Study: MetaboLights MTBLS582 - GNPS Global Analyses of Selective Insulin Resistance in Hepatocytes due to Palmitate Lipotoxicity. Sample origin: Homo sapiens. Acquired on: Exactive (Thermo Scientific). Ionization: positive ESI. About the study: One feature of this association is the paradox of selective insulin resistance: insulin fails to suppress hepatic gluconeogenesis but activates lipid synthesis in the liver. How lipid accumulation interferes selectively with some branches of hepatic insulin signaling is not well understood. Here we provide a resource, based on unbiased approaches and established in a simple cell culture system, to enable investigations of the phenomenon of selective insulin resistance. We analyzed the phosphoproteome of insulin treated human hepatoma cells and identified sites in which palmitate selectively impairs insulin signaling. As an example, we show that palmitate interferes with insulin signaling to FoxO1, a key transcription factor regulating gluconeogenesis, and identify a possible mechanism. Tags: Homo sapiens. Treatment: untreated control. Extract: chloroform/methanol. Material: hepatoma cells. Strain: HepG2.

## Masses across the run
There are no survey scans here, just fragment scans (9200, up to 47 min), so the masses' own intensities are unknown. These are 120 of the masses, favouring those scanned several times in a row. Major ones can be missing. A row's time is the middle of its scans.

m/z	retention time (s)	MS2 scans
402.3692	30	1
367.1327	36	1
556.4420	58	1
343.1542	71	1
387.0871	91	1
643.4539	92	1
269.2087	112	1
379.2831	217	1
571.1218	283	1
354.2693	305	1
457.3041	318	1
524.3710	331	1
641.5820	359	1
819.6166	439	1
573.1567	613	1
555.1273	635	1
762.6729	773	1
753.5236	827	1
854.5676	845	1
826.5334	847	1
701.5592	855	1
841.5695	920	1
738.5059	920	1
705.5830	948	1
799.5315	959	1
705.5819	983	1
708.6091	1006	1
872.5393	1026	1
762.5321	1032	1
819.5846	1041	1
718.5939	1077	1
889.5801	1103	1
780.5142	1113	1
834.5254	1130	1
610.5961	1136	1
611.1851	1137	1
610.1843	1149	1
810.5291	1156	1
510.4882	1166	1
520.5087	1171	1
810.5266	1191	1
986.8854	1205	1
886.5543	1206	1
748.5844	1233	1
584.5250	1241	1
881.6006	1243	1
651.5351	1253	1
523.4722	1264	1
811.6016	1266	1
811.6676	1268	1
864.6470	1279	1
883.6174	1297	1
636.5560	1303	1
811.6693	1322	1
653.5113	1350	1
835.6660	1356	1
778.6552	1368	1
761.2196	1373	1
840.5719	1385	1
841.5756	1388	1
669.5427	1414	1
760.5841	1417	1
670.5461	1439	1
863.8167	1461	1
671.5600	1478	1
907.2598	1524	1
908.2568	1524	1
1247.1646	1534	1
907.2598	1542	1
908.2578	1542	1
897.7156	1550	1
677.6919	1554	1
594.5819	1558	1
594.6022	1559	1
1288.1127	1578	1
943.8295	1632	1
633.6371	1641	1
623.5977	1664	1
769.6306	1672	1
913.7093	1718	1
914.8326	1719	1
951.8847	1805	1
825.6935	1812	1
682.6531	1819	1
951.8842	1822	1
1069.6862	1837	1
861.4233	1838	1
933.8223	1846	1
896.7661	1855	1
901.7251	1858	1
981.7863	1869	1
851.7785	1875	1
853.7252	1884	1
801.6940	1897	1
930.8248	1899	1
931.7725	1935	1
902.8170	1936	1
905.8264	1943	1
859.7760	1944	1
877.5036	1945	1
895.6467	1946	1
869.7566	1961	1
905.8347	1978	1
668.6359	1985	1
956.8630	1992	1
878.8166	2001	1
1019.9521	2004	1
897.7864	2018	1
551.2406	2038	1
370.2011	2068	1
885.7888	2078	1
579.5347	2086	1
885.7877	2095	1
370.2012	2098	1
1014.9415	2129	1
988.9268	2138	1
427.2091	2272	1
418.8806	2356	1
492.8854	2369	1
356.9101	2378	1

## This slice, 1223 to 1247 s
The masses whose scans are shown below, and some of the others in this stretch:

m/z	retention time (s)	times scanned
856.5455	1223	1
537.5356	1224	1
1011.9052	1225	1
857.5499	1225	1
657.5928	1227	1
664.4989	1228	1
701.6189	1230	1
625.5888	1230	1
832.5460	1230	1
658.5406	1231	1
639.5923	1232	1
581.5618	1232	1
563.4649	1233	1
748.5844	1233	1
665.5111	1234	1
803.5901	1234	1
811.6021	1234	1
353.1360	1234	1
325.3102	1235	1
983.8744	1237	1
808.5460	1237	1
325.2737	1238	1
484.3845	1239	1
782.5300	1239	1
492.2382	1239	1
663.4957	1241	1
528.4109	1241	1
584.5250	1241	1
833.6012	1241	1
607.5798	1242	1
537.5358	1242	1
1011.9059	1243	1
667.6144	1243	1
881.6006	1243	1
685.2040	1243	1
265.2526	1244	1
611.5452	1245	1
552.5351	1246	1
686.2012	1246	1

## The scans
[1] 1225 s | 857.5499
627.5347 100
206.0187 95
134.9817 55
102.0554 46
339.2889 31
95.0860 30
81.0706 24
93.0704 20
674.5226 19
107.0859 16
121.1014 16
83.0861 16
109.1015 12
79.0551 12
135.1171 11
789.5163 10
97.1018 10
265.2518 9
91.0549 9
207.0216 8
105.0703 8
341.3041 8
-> Low-mass fragments fit 135.1171 C10H15+, 121.1014 C9H13+, 109.1015 C8H13+, 107.0859 C8H11+, 105.0703 C8H9+, 102.0554 C4H8NO2+, 97.1018 C7H13+, 95.0860 C7H11+, 93.0704 C7H9+, 91.0549 C7H7+, 83.0861 C6H11+, 81.0706 C6H9+, 79.0551 C6H7+.

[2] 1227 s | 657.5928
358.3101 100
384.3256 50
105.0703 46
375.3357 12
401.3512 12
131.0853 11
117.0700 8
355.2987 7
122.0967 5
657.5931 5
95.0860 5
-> Best ion formula, uncertain: C42H77N2O3+.

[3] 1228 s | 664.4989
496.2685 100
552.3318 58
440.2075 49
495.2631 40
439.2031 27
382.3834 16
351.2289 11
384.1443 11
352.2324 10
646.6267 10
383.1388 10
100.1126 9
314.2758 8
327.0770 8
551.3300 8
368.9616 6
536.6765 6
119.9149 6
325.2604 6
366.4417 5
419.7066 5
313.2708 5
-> Low-mass fragments fit 100.1126 C6H14N+.

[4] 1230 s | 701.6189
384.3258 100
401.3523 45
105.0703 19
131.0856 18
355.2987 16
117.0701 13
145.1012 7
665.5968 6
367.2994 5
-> Best ion formula, uncertain: C44H81N2O4+. Estimated probability 0.67. Class: Fatty Acyls.
Candidates for C44H80N2O4 [M+H]+, with the chance of each: CCCCCCC(O)CCCCCCCCCCC(=O)NCc1cccc(CNC(=O)CCCCCCCCCCC(O)CCCCCC)c1 0.42 | other 0.58
Peaks: 105.0703 = C8H9+ | 117.0701 = C9H9+ | 131.0856 = C10H11+ | 145.1012 = C11H13+

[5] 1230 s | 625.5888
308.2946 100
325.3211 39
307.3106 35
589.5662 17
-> Composition C38H77N2O4+; not identified further.

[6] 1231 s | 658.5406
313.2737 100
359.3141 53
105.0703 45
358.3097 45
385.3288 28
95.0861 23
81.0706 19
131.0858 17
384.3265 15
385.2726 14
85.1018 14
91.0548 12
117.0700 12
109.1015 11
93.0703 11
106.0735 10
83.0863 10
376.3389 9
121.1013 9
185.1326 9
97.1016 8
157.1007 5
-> Composition C41H72NO5+; not identified further. Estimated probability 1.00.
Peaks: 81.0706 = C6H9+ | 83.0863 = C6H11+ | 85.1018 = C6H13+ | 91.0548 = C7H7+ | 93.0703 = C7H9+ | 95.0861 = C7H11+ | 97.1016 = C7H13+ | 105.0703 = C8H9+ | 109.1015 = C8H13+ | 117.0700 = C9H9+ | 121.1013 = C9H13+ | 131.0858 = C10H11+ | 185.1326 = C14H17+ | 384.3265 = C26H42NO+

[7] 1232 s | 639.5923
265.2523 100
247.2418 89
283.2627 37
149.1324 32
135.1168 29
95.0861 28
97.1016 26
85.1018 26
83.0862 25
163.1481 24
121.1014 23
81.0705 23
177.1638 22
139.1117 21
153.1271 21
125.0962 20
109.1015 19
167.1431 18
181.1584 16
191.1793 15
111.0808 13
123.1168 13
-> Best ion formula, uncertain: C40H79O5+. This ion alone may not settle the call. Estimated probability 0.64.
Peaks: 81.0705 = C6H9+ | 83.0862 = C6H11+ | 85.1018 = C6H13+ | 95.0861 = C7H11+ | 97.1016 = C7H13+ | 109.1015 = C8H13+ | 111.0808 = C7H11O+ | 121.1014 = C9H13+ | 123.1168 = C9H15+ | 125.0962 = C8H13O+ | 135.1168 = C10H15+ | 139.1117 = C9H15O+ | 149.1324 = C11H17+ | 153.1271 = C10H17O+ | 163.1481 = C12H19+ | 167.1431 = C11H19O+ | 177.1638 = C13H21+ | 191.1793 = C14H23+

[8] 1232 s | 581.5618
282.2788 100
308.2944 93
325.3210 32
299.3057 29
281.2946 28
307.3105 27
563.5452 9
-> Ion C36H73N2O3+, likely [M+H]+ of C36H72N2O3; structure open.

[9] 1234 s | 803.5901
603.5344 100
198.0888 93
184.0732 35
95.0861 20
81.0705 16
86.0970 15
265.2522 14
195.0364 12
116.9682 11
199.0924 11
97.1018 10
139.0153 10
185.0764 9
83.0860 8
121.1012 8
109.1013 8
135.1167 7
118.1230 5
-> Best ion formula, uncertain: C43H84N2O9P+. Estimated probability 0.52.
Candidates for C43H80NO9P [M+NH4]+, with the chance of each: CCCCCCCCC=CCCCCCCCC(=O)OCC(COP(=O)(O)OCC(N)C(C)=O)OC(=O)CCCCCCCC=CCCCCCCCC 0.43 | other 0.57
Peaks: 81.0705 = C6H9+ | 83.0860 = C6H11+ | 86.0970 = C5H12N+ | 95.0861 = C7H11+ | 97.1018 = C7H13+ | 109.1013 = C8H13+ | 118.1230 = C6H16NO+ | 121.1012 = C9H13+ | 135.1167 = C10H15+ | 184.0732 = C5H15NO4P+ | 198.0888 = C6H17NO4P+ | 603.5344 = C34H71N2O6+

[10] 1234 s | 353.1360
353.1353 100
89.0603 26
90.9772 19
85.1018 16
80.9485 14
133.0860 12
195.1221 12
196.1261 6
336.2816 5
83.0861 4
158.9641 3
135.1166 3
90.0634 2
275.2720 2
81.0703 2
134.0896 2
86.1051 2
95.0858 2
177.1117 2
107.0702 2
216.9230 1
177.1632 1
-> Low-mass fragments fit 133.0860 C6H13O3+, 107.0702 C4H11O3+, 95.0858 C7H11+, 89.0603 C4H9O2+, 85.1018 C6H13+, 83.0861 C6H11+, 81.0703 C6H9+.

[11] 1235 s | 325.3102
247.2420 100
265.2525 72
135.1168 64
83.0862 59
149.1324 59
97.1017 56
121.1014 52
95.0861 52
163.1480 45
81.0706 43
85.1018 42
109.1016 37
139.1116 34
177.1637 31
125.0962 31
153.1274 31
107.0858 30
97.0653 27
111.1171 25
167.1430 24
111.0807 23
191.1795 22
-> Low-mass fragments fit 125.0962 C8H13O+, 121.1014 C9H13+, 111.1171 C8H15+, 111.0807 C7H11O+, 109.1016 C8H13+, 107.0858 C8H11+, 97.1017 C7H13+, 97.0653 C6H9O+, 95.0861 C7H11+, 85.1018 C6H13+, 83.0862 C6H11+, 81.0706 C6H9+.

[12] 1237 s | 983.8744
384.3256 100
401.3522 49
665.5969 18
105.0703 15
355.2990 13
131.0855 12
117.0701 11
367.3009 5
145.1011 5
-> Low-mass fragments fit 117.0701 C9H9+, 105.0703 C8H9+.

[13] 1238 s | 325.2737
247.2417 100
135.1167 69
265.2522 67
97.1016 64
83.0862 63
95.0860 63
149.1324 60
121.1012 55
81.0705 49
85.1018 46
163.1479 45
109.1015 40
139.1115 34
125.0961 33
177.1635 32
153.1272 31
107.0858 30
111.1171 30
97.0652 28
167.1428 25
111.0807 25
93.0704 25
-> Low-mass fragments fit 125.0961 C8H13O+, 121.1012 C9H13+, 111.1171 C8H15+, 111.0807 C7H11O+, 109.1015 C8H13+, 107.0858 C8H11+, 97.1016 C7H13+, 97.0652 C6H9O+, 95.0860 C7H11+, 93.0704 C7H9+, 85.1018 C6H13+, 83.0862 C6H11+, 81.0705 C6H9+.

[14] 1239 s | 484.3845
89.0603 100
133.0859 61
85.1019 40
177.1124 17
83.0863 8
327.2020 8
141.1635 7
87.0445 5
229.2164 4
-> [M+NH4]+ of C24H50O8; a weak lead is CCCCCCCCCCOCCOCCOCCOCCOCCOCCOCCO or something close to it. Estimated probability 0.54. Class: Organooxygen compounds.
Peaks: 83.0863 = C6H11+ | 85.1019 = C6H13+ | 87.0445 = C4H7O2+ | 89.0603 = C4H9O2+ | 133.0859 = C6H13O3+ | 141.1635 = C10H21+ | 177.1124 = C8H17O4+ | 229.2164 = C14H29O2+ | 327.2020 = C14H31O8+

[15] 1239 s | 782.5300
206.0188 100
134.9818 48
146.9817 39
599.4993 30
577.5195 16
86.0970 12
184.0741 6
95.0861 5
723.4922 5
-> Best ion formula, uncertain: C41H78NNaO9P+. Estimated probability 0.53.
Peaks: 86.0970 = C5H12N+ | 95.0861 = C7H11+ | 134.9818 = CH5NaO4P+ | 146.9817 = C2H5NaO4P+ | 206.0188 = C4H10NNaO5P+

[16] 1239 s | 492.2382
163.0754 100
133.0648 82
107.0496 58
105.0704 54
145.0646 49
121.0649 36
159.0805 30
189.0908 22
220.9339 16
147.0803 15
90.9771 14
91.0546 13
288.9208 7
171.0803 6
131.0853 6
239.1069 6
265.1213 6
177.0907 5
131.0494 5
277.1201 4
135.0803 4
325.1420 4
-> Ion C29H34NO6+, likely [M+NH4]+ of C29H30O6; structure open. Estimated probability 0.99.
Candidates for C29H30O6 [M+NH4]+, with the chance of each: c1ccc(OCC2CO2)c(Cc2cccc(Cc3ccccc3OCC3CO3)c2OCC2CO2)c1 0.09 | CC(c1ccc(OCC2CO2)cc1)(c1ccc(OCC2CO2)cc1)c1ccc(OCC2CO2)cc1 0.06 | c1cc(OCC2CO2)ccc1Cc1ccc(Cc2ccc(OCC3CO3)cc2)c(OCC2CO2)c1 0.04 | other 0.81
Peaks: 91.0546 = C7H7+ | 105.0704 = C8H9+ | 107.0496 = C7H7O+ | 121.0649 = C8H9O+ | 131.0494 = C9H7O+ | 131.0853 = C10H11+ | 133.0648 = C9H9O+ | 135.0803 = C9H11O+ | 145.0646 = C10H9O+ | 147.0803 = C10H11O+ | 159.0805 = C11H11O+ | 163.0754 = C10H11O2+ | 171.0803 = C12H11O+ | 177.0907 = C11H13O2+ | 189.0908 = C12H13O2+ | 239.1069 = C16H15O2+

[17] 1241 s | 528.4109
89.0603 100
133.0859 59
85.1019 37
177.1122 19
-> [M+NH4]+ of C26H54O9; a weak lead is CCCCCCCCCCOCCOCCOCCOCCOCCOCCOCCOCCO or something close to it. Estimated probability 0.70. Class: Organooxygen compounds.
Peaks: 85.1019 = C6H13+ | 89.0603 = C4H9O2+ | 133.0859 = C6H13O3+ | 177.1122 = C8H17O4+

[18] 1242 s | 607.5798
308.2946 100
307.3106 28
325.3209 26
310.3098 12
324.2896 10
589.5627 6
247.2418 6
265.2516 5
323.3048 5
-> Ion C38H75N2O3+, likely [M+H]+ of C38H74N2O3; structure open.

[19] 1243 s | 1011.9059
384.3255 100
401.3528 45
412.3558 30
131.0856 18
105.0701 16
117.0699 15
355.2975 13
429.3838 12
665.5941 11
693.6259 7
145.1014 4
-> Low-mass fragments fit 131.0856 C10H11+, 117.0699 C9H9+, 105.0701 C8H9+.

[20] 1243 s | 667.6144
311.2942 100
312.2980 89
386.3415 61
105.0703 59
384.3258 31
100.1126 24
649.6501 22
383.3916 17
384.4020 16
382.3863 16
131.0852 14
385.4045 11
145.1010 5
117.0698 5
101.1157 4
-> Low-mass fragments fit 105.0703 C8H9+, 100.1126 C6H14N+.

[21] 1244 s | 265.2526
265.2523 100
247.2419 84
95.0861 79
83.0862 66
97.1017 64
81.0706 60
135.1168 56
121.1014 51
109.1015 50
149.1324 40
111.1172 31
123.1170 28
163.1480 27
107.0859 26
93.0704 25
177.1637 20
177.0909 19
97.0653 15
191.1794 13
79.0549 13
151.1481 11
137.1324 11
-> Composition C18H33O+; not identified further. Estimated probability 1.00.
Peaks: 79.0549 = C6H7+ | 81.0706 = C6H9+ | 83.0862 = C6H11+ | 93.0704 = C7H9+ | 95.0861 = C7H11+ | 97.0653 = C6H9O+ | 97.1017 = C7H13+ | 107.0859 = C8H11+ | 109.1015 = C8H13+ | 111.1172 = C8H15+ | 121.1014 = C9H13+ | 123.1170 = C9H15+ | 135.1168 = C10H15+ | 137.1324 = C10H17+ | 149.1324 = C11H17+ | 151.1481 = C11H19+ | 163.1480 = C12H19+ | 177.1637 = C13H21+ (loss of C5H12O) | 191.1794 = C14H23+ (loss of C4H10O) | 265.2523 = precursor

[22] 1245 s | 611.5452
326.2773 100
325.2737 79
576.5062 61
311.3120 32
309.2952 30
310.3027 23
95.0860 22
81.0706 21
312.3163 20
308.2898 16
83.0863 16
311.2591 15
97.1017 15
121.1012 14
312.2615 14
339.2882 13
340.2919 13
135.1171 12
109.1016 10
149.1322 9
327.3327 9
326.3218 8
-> Low-mass fragments fit 135.1171 C10H15+, 121.1012 C9H13+, 109.1016 C8H13+, 97.1017 C7H13+, 95.0860 C7H11+, 83.0863 C6H11+, 81.0706 C6H9+.

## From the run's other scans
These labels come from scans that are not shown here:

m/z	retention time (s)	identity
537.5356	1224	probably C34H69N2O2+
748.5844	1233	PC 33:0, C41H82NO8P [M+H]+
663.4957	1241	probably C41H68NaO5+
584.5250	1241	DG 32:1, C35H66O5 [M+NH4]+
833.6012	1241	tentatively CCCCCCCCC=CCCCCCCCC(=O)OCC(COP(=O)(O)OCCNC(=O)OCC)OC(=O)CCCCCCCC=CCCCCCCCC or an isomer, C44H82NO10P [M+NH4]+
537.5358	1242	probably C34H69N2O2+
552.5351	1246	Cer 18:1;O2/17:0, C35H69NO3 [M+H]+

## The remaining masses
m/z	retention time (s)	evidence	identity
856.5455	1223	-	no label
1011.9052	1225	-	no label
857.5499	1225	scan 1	no label
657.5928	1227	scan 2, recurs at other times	tentatively C42H77N2O3+ (perhaps background, or a peak's tail)
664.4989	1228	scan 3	no label
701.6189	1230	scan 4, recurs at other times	tentatively C44H81N2O4+ (perhaps background, or a peak's tail)
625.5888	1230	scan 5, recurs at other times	probably C38H77N2O4+ (perhaps background, or a peak's tail)
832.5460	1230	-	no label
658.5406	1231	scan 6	C41H72NO5+
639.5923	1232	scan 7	tentatively C40H79O5+
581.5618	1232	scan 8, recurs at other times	probably C36H72N2O3 [M+H]+ (perhaps background, or a peak's tail)
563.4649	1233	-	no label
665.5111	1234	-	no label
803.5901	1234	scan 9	tentatively C43H84N2O9P+
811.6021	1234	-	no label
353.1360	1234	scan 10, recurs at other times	no label (perhaps background, or a peak's tail)
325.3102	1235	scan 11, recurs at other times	no label (perhaps background, or a peak's tail)
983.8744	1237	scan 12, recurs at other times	no label (perhaps background, or a peak's tail)
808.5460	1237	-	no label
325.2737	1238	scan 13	no label
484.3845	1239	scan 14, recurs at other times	tentatively CCCCCCCCCCOCCOCCOCCOCCOCCOCCOCCO or an isomer, C24H50O8 [M+NH4]+, usually a lab contaminant (perhaps background, or a peak's tail)
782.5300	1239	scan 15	tentatively C41H78NNaO9P+
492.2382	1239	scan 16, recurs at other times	probably C29H30O6 [M+NH4]+ (perhaps background, or a peak's tail)
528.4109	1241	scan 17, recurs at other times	tentatively CCCCCCCCCCOCCOCCOCCOCCOCCOCCOCCOCCO or an isomer, C26H54O9 [M+NH4]+, usually a lab contaminant (perhaps background, or a peak's tail)
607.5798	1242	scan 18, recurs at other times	probably C38H74N2O3 [M+H]+ (perhaps background, or a peak's tail)
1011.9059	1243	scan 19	no label
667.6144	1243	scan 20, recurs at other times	no label (perhaps background, or a peak's tail)
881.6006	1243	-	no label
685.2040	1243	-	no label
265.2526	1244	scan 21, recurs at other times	C18H33O+ (perhaps background, or a peak's tail)
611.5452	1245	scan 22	no label
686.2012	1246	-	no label